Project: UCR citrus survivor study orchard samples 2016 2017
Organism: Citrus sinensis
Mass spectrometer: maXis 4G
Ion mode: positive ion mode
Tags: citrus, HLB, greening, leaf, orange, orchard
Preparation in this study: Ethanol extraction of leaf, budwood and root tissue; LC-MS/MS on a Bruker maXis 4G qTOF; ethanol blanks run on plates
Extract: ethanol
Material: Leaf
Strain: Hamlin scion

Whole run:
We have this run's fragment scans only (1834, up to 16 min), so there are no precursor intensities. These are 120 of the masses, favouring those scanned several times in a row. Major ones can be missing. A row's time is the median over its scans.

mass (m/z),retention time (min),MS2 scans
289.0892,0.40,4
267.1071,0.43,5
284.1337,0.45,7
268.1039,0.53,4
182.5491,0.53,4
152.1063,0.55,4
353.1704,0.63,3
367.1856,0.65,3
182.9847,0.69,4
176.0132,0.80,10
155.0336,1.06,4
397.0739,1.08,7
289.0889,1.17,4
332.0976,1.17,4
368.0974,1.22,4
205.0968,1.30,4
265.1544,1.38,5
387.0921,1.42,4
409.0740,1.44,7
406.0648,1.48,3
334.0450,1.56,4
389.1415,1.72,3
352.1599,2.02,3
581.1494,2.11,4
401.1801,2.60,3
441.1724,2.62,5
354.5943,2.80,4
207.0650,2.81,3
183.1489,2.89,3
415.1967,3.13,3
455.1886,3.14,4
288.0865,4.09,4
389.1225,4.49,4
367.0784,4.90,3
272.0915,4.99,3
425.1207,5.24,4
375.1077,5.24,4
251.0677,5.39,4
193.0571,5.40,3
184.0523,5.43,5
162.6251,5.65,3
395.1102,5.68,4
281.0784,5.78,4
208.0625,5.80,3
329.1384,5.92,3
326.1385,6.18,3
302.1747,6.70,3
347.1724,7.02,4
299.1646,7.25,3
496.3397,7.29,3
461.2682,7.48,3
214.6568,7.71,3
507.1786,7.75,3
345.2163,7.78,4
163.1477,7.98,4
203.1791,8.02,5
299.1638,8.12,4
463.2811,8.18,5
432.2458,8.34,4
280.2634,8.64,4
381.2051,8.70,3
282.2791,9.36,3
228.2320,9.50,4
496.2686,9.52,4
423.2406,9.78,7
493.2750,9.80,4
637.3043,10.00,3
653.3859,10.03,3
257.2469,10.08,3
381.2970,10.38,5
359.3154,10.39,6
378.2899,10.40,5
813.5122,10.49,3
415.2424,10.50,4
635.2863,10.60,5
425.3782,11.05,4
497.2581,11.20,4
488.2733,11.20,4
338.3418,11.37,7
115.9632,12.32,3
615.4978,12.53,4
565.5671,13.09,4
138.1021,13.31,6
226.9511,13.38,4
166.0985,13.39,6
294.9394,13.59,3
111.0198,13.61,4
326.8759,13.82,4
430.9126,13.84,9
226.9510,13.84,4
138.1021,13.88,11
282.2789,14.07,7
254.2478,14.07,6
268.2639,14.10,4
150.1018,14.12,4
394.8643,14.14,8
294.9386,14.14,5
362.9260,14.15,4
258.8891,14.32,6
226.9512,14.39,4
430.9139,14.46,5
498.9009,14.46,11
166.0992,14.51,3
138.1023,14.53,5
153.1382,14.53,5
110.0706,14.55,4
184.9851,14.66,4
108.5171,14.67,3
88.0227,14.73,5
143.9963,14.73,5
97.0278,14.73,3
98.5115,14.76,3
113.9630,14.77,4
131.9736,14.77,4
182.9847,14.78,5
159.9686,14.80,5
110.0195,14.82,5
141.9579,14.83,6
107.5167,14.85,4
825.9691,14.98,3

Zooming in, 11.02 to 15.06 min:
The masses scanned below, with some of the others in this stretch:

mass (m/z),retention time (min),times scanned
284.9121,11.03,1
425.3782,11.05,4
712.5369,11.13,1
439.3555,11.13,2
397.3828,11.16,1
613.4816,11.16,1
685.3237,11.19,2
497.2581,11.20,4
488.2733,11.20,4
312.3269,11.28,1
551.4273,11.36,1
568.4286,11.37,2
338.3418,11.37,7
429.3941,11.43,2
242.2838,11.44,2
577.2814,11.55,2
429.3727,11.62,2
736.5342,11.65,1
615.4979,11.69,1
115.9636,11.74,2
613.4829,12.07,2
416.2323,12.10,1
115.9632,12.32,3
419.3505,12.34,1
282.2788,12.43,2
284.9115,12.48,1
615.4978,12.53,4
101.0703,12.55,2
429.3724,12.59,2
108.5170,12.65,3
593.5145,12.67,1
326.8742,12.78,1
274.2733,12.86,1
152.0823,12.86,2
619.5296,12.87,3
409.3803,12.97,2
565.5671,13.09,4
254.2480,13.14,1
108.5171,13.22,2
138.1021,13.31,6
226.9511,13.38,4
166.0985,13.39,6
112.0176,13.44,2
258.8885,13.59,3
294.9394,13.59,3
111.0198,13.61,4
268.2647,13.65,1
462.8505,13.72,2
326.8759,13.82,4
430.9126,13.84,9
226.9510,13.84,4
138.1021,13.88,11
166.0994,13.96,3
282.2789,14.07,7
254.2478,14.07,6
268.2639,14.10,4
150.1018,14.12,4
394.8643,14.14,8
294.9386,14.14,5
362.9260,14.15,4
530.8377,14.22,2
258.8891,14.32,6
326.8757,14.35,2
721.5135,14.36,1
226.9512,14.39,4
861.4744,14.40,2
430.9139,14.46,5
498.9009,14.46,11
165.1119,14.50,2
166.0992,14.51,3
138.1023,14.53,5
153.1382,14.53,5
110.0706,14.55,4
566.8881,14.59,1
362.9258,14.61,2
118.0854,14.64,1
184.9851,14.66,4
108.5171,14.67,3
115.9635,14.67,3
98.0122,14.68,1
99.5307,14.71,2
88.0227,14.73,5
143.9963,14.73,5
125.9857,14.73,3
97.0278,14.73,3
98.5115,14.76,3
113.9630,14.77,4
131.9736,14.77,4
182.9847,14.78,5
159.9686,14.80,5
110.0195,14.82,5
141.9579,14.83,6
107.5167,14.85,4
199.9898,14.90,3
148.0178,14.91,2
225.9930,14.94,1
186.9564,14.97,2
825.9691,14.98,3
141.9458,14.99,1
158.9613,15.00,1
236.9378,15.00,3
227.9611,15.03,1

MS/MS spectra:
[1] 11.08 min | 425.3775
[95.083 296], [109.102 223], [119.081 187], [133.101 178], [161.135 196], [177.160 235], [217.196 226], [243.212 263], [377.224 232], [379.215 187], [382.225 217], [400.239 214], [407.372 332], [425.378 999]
Tentative composition C30H49O+. Much of the strong signal is not assigned to this ion.

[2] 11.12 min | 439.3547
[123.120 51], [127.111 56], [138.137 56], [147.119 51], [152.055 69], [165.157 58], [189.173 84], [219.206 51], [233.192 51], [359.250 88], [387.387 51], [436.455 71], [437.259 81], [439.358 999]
Tentative composition C30H47O2+. A better scan would help confirm this.

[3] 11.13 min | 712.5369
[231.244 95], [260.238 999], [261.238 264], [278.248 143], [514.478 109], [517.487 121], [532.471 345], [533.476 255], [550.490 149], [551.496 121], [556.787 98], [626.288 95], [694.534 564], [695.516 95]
Tentative composition C40H74NO9+.

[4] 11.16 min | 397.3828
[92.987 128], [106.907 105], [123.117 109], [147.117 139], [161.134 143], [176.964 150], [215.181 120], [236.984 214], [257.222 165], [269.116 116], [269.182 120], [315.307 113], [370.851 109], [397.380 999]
Tentative composition C29H49+. A better scan would help confirm this.

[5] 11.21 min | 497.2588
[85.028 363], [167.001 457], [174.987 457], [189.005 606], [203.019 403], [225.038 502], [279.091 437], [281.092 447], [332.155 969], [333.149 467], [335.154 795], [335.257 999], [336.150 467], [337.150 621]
Best formula C24H37FN4O4S as [M+H]+; not identified further.
Assigned peaks: 85.028: C4H5O2+; 167.001: C5H3N4OS+; 189.005: C4H2FN4O4+; 225.038: C11H10FO2S+; 281.092: C13H14FN2O4+; 332.155: C21H19FN3+; 333.149: C19H22FO4+; 337.150: C18H24FNO2S+•

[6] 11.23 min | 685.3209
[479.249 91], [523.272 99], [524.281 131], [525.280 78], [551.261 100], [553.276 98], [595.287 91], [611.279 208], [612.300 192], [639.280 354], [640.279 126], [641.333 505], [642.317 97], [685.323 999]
Losses from the precursor: C2H6O to 639.280, C5H8O4 to 553.276.

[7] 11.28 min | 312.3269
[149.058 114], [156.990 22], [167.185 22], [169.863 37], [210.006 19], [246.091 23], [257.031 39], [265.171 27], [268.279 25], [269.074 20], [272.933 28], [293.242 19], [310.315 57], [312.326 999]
Tentative composition C20H42NO+. A better scan would help confirm this.

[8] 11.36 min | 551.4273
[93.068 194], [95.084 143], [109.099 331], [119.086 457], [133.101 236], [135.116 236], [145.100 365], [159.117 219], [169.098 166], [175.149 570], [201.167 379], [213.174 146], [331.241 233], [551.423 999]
Ion formula C40H55O+; adduct and structure open. A better scan would help confirm this.

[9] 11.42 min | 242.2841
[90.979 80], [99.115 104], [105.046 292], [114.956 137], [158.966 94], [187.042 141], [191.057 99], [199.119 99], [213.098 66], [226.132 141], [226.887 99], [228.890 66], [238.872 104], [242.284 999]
Ion formula C16H36N+; adduct and structure open.

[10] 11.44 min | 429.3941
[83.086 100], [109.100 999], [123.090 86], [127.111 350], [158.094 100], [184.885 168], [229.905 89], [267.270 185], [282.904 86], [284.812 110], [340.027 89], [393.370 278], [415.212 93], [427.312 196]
Tentative composition C26H53O4+.
Assigned peaks: 83.086: C6H11+; 109.100: C8H13+; 127.111: C8H15O+; 393.370: C26H49O2+ (2 H2O lost)

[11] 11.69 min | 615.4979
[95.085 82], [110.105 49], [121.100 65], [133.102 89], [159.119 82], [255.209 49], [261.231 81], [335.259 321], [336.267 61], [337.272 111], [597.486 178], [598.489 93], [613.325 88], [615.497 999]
Ion formula C39H67O5+; adduct and structure open.

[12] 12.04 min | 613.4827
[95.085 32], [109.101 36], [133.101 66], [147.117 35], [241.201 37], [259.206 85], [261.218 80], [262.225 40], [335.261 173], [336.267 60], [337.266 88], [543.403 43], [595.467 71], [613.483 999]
Ion formula C39H65O5+; adduct and structure open. A better scan would help confirm this.

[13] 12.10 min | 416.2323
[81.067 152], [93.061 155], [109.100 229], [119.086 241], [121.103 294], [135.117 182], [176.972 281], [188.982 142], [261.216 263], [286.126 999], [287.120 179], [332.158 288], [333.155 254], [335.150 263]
Low-mass fragments fit 135.117 C10H15+, 119.086 C9H11+, 109.100 C8H13+.

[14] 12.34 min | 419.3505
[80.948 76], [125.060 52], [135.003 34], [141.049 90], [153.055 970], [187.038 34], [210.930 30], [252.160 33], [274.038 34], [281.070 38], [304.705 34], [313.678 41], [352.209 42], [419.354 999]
Low-mass fragments fit 153.055 C8H9O3+, 125.060 C7H9O2+.

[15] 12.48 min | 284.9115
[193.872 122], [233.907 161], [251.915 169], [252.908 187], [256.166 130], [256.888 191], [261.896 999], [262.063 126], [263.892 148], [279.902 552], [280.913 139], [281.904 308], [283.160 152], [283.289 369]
Reads as inorganic or metal-containing ion.

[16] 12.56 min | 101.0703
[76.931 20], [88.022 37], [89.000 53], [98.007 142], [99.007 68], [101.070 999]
Tentative composition C4H9N2O+. A better scan would help confirm this.

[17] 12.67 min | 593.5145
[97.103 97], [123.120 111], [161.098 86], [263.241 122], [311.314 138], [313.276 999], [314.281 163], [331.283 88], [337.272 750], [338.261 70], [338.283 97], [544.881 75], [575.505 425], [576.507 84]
Ion formula C37H69O5+; adduct and structure open.

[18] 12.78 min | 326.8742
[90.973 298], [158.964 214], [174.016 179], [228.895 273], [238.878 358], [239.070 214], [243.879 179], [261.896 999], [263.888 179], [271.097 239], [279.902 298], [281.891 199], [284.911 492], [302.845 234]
Reads as inorganic or metal-containing ion.

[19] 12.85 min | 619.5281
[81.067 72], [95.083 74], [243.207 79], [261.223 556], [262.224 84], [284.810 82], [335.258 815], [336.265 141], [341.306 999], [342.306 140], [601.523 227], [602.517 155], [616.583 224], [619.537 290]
Ion formula C39H71O5+; adduct and structure open. A better scan would help confirm this.

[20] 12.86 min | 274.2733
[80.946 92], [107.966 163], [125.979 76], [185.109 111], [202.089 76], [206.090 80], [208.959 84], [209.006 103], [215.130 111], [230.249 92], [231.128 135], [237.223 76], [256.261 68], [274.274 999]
Tentative composition C16H36NO2+.

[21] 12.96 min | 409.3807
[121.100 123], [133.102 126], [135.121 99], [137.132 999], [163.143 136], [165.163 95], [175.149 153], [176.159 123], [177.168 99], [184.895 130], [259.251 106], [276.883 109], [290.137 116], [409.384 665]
Ion formula C30H49+; adduct and structure open. A better scan would help confirm this.

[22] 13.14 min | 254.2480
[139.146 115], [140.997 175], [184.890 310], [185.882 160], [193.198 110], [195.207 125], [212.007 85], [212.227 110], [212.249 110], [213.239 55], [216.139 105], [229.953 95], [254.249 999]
Tentative composition C16H32NO+. A better scan would help confirm this.

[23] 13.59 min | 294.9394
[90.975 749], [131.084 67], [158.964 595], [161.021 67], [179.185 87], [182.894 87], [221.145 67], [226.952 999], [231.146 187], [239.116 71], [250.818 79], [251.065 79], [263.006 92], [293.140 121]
Reads as salt cluster ion.

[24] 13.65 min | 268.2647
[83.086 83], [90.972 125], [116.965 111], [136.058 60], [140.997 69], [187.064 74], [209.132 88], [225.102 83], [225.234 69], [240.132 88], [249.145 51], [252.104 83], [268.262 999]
Tentative composition C17H34NO+. A better scan would help confirm this.

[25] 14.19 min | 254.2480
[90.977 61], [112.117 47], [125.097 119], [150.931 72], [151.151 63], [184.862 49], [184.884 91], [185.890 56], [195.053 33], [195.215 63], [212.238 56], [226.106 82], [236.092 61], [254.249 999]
Tentative composition C16H32NO+. A better scan would help confirm this.

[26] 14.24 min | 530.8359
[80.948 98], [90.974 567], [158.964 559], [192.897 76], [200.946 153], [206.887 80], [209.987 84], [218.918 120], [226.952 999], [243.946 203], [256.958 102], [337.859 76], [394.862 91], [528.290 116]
Reads as inorganic or metal-containing ion.

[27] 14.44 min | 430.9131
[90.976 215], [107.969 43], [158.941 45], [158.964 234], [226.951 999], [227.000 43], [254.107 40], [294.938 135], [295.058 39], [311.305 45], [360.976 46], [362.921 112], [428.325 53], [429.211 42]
Reads as salt cluster ion.

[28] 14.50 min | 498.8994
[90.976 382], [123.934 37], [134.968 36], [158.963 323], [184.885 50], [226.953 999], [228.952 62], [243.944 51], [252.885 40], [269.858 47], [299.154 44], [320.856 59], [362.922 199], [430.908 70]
Reads as salt cluster ion.

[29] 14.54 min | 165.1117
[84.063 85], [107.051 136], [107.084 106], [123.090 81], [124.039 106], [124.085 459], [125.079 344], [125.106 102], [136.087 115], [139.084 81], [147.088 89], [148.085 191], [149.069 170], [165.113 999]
Losses from the precursor: NH3 to 148.085.

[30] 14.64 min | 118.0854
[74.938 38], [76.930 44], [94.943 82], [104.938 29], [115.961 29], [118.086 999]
Tentative composition C5H12NO2+.

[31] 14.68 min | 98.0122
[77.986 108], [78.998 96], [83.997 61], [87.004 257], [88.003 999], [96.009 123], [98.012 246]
Tentative composition C2H3F2O2+. The selected precursor is its M+1 isotope peak.

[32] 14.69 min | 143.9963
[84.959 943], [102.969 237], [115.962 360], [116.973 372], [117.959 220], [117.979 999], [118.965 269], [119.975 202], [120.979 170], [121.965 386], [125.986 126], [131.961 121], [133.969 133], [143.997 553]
Reads as inorganic or metal-containing ion.

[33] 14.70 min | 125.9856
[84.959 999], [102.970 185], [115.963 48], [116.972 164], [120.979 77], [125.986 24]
Reads as inorganic or metal-containing ion.

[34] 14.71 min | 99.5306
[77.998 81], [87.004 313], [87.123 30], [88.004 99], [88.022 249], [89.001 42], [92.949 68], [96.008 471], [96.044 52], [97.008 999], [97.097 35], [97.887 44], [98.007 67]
Not annotated.

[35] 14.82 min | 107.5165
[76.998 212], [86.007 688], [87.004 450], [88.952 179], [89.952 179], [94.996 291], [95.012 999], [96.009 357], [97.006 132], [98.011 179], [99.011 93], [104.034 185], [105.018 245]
Not annotated.

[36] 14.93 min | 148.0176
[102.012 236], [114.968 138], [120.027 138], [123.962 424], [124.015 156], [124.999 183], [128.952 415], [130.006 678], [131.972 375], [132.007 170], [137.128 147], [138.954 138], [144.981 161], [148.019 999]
Reads as inorganic or metal-containing ion. A better scan would help confirm this.

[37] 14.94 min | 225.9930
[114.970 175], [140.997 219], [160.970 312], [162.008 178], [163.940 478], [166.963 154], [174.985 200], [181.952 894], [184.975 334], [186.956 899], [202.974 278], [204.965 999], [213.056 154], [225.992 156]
Reads as inorganic or metal-containing ion.

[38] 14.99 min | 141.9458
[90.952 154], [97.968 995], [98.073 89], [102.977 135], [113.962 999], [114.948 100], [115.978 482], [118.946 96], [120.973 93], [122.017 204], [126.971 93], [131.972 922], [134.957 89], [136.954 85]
Reads as inorganic or metal-containing ion.

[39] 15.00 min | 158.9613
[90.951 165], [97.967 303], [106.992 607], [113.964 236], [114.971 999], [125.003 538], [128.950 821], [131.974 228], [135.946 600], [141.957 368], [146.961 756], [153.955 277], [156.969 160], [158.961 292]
Reads as salt cluster ion.

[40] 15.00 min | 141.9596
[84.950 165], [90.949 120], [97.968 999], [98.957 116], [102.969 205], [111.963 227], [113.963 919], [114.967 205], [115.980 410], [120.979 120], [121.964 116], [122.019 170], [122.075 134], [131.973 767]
Reads as inorganic or metal-containing ion.

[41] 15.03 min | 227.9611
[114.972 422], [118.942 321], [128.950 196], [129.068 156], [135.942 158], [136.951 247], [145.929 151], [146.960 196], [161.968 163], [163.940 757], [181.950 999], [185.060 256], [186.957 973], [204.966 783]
Reads as inorganic or metal-containing ion.

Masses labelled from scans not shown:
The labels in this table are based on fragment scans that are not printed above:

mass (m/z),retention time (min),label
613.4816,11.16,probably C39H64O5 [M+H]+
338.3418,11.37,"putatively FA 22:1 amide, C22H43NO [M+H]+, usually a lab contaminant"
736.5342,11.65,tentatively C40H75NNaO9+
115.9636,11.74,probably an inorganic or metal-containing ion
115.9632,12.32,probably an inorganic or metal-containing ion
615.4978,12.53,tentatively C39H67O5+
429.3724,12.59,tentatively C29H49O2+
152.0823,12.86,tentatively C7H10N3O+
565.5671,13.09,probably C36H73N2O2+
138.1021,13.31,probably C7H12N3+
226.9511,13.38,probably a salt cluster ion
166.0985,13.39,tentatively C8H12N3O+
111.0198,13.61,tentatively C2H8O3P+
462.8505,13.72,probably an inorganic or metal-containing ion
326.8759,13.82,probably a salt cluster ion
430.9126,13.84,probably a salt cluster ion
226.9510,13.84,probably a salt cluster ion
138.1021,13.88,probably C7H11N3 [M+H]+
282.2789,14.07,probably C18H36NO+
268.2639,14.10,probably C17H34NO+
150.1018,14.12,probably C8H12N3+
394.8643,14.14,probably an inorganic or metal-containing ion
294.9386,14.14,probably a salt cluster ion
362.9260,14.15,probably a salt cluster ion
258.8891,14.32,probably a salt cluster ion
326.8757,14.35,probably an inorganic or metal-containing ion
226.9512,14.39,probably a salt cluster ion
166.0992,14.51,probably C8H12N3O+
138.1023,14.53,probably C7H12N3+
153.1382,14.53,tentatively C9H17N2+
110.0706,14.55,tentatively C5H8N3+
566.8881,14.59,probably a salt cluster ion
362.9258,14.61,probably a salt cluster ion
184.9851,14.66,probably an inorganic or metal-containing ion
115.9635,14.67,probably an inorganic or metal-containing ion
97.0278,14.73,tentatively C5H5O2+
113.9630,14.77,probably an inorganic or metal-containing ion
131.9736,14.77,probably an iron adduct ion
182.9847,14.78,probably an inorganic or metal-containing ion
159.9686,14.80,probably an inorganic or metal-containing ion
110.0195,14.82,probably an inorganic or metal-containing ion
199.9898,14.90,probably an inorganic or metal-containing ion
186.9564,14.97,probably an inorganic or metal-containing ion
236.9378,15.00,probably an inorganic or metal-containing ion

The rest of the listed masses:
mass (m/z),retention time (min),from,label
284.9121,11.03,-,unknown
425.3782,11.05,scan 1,tentatively C30H49O+ (the spectrum may be mixed)
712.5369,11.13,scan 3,tentatively C40H74NO9+
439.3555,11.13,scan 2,tentatively C30H47O2+
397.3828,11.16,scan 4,tentatively C29H49+
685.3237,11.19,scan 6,unknown
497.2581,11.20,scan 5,probably C24H37FN4O4S [M+H]+
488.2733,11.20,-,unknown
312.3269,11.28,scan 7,tentatively C20H42NO+
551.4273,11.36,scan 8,probably C40H55O+
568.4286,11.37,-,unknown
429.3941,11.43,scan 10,tentatively C26H53O4+
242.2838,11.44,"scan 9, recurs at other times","probably C16H36N+ (perhaps background, or a peak's tail)"
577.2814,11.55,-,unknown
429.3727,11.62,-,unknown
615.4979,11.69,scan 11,probably C39H67O5+
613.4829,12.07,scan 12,probably C39H65O5+
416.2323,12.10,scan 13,unknown
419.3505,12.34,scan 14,unknown
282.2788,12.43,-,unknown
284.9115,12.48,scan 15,probably an inorganic or metal-containing ion
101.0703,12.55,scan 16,tentatively C4H9N2O+
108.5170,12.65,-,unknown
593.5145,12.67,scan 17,probably C37H69O5+
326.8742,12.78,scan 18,probably an inorganic or metal-containing ion
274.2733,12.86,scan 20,tentatively C16H36NO2+
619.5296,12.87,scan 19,probably C39H71O5+
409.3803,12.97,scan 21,probably C30H49+
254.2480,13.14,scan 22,tentatively C16H32NO+
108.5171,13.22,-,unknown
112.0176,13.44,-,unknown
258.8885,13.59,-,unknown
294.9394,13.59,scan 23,probably a salt cluster ion
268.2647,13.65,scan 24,tentatively C17H34NO+
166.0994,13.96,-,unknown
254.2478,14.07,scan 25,tentatively C16H32NO+
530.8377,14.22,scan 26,probably an inorganic or metal-containing ion
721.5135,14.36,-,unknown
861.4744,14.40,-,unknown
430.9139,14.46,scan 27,probably a salt cluster ion
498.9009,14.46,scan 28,probably a salt cluster ion
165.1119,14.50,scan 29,unknown
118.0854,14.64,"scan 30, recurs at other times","tentatively C5H12NO2+ (perhaps background, or a peak's tail)"
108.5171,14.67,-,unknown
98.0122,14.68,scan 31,perhaps an isotope peak of C2H3F2O2+
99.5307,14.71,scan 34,unknown
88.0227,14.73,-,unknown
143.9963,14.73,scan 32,probably an inorganic or metal-containing ion
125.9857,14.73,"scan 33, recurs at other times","probably an inorganic or metal-containing ion (perhaps background, or a peak's tail)"
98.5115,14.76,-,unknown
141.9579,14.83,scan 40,probably an inorganic or metal-containing ion
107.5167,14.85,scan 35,unknown
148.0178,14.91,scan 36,probably an inorganic or metal-containing ion
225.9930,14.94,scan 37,probably an inorganic or metal-containing ion
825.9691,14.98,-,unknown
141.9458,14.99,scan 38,probably an inorganic or metal-containing ion
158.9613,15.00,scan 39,probably a salt cluster ion
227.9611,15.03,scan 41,probably an inorganic or metal-containing ion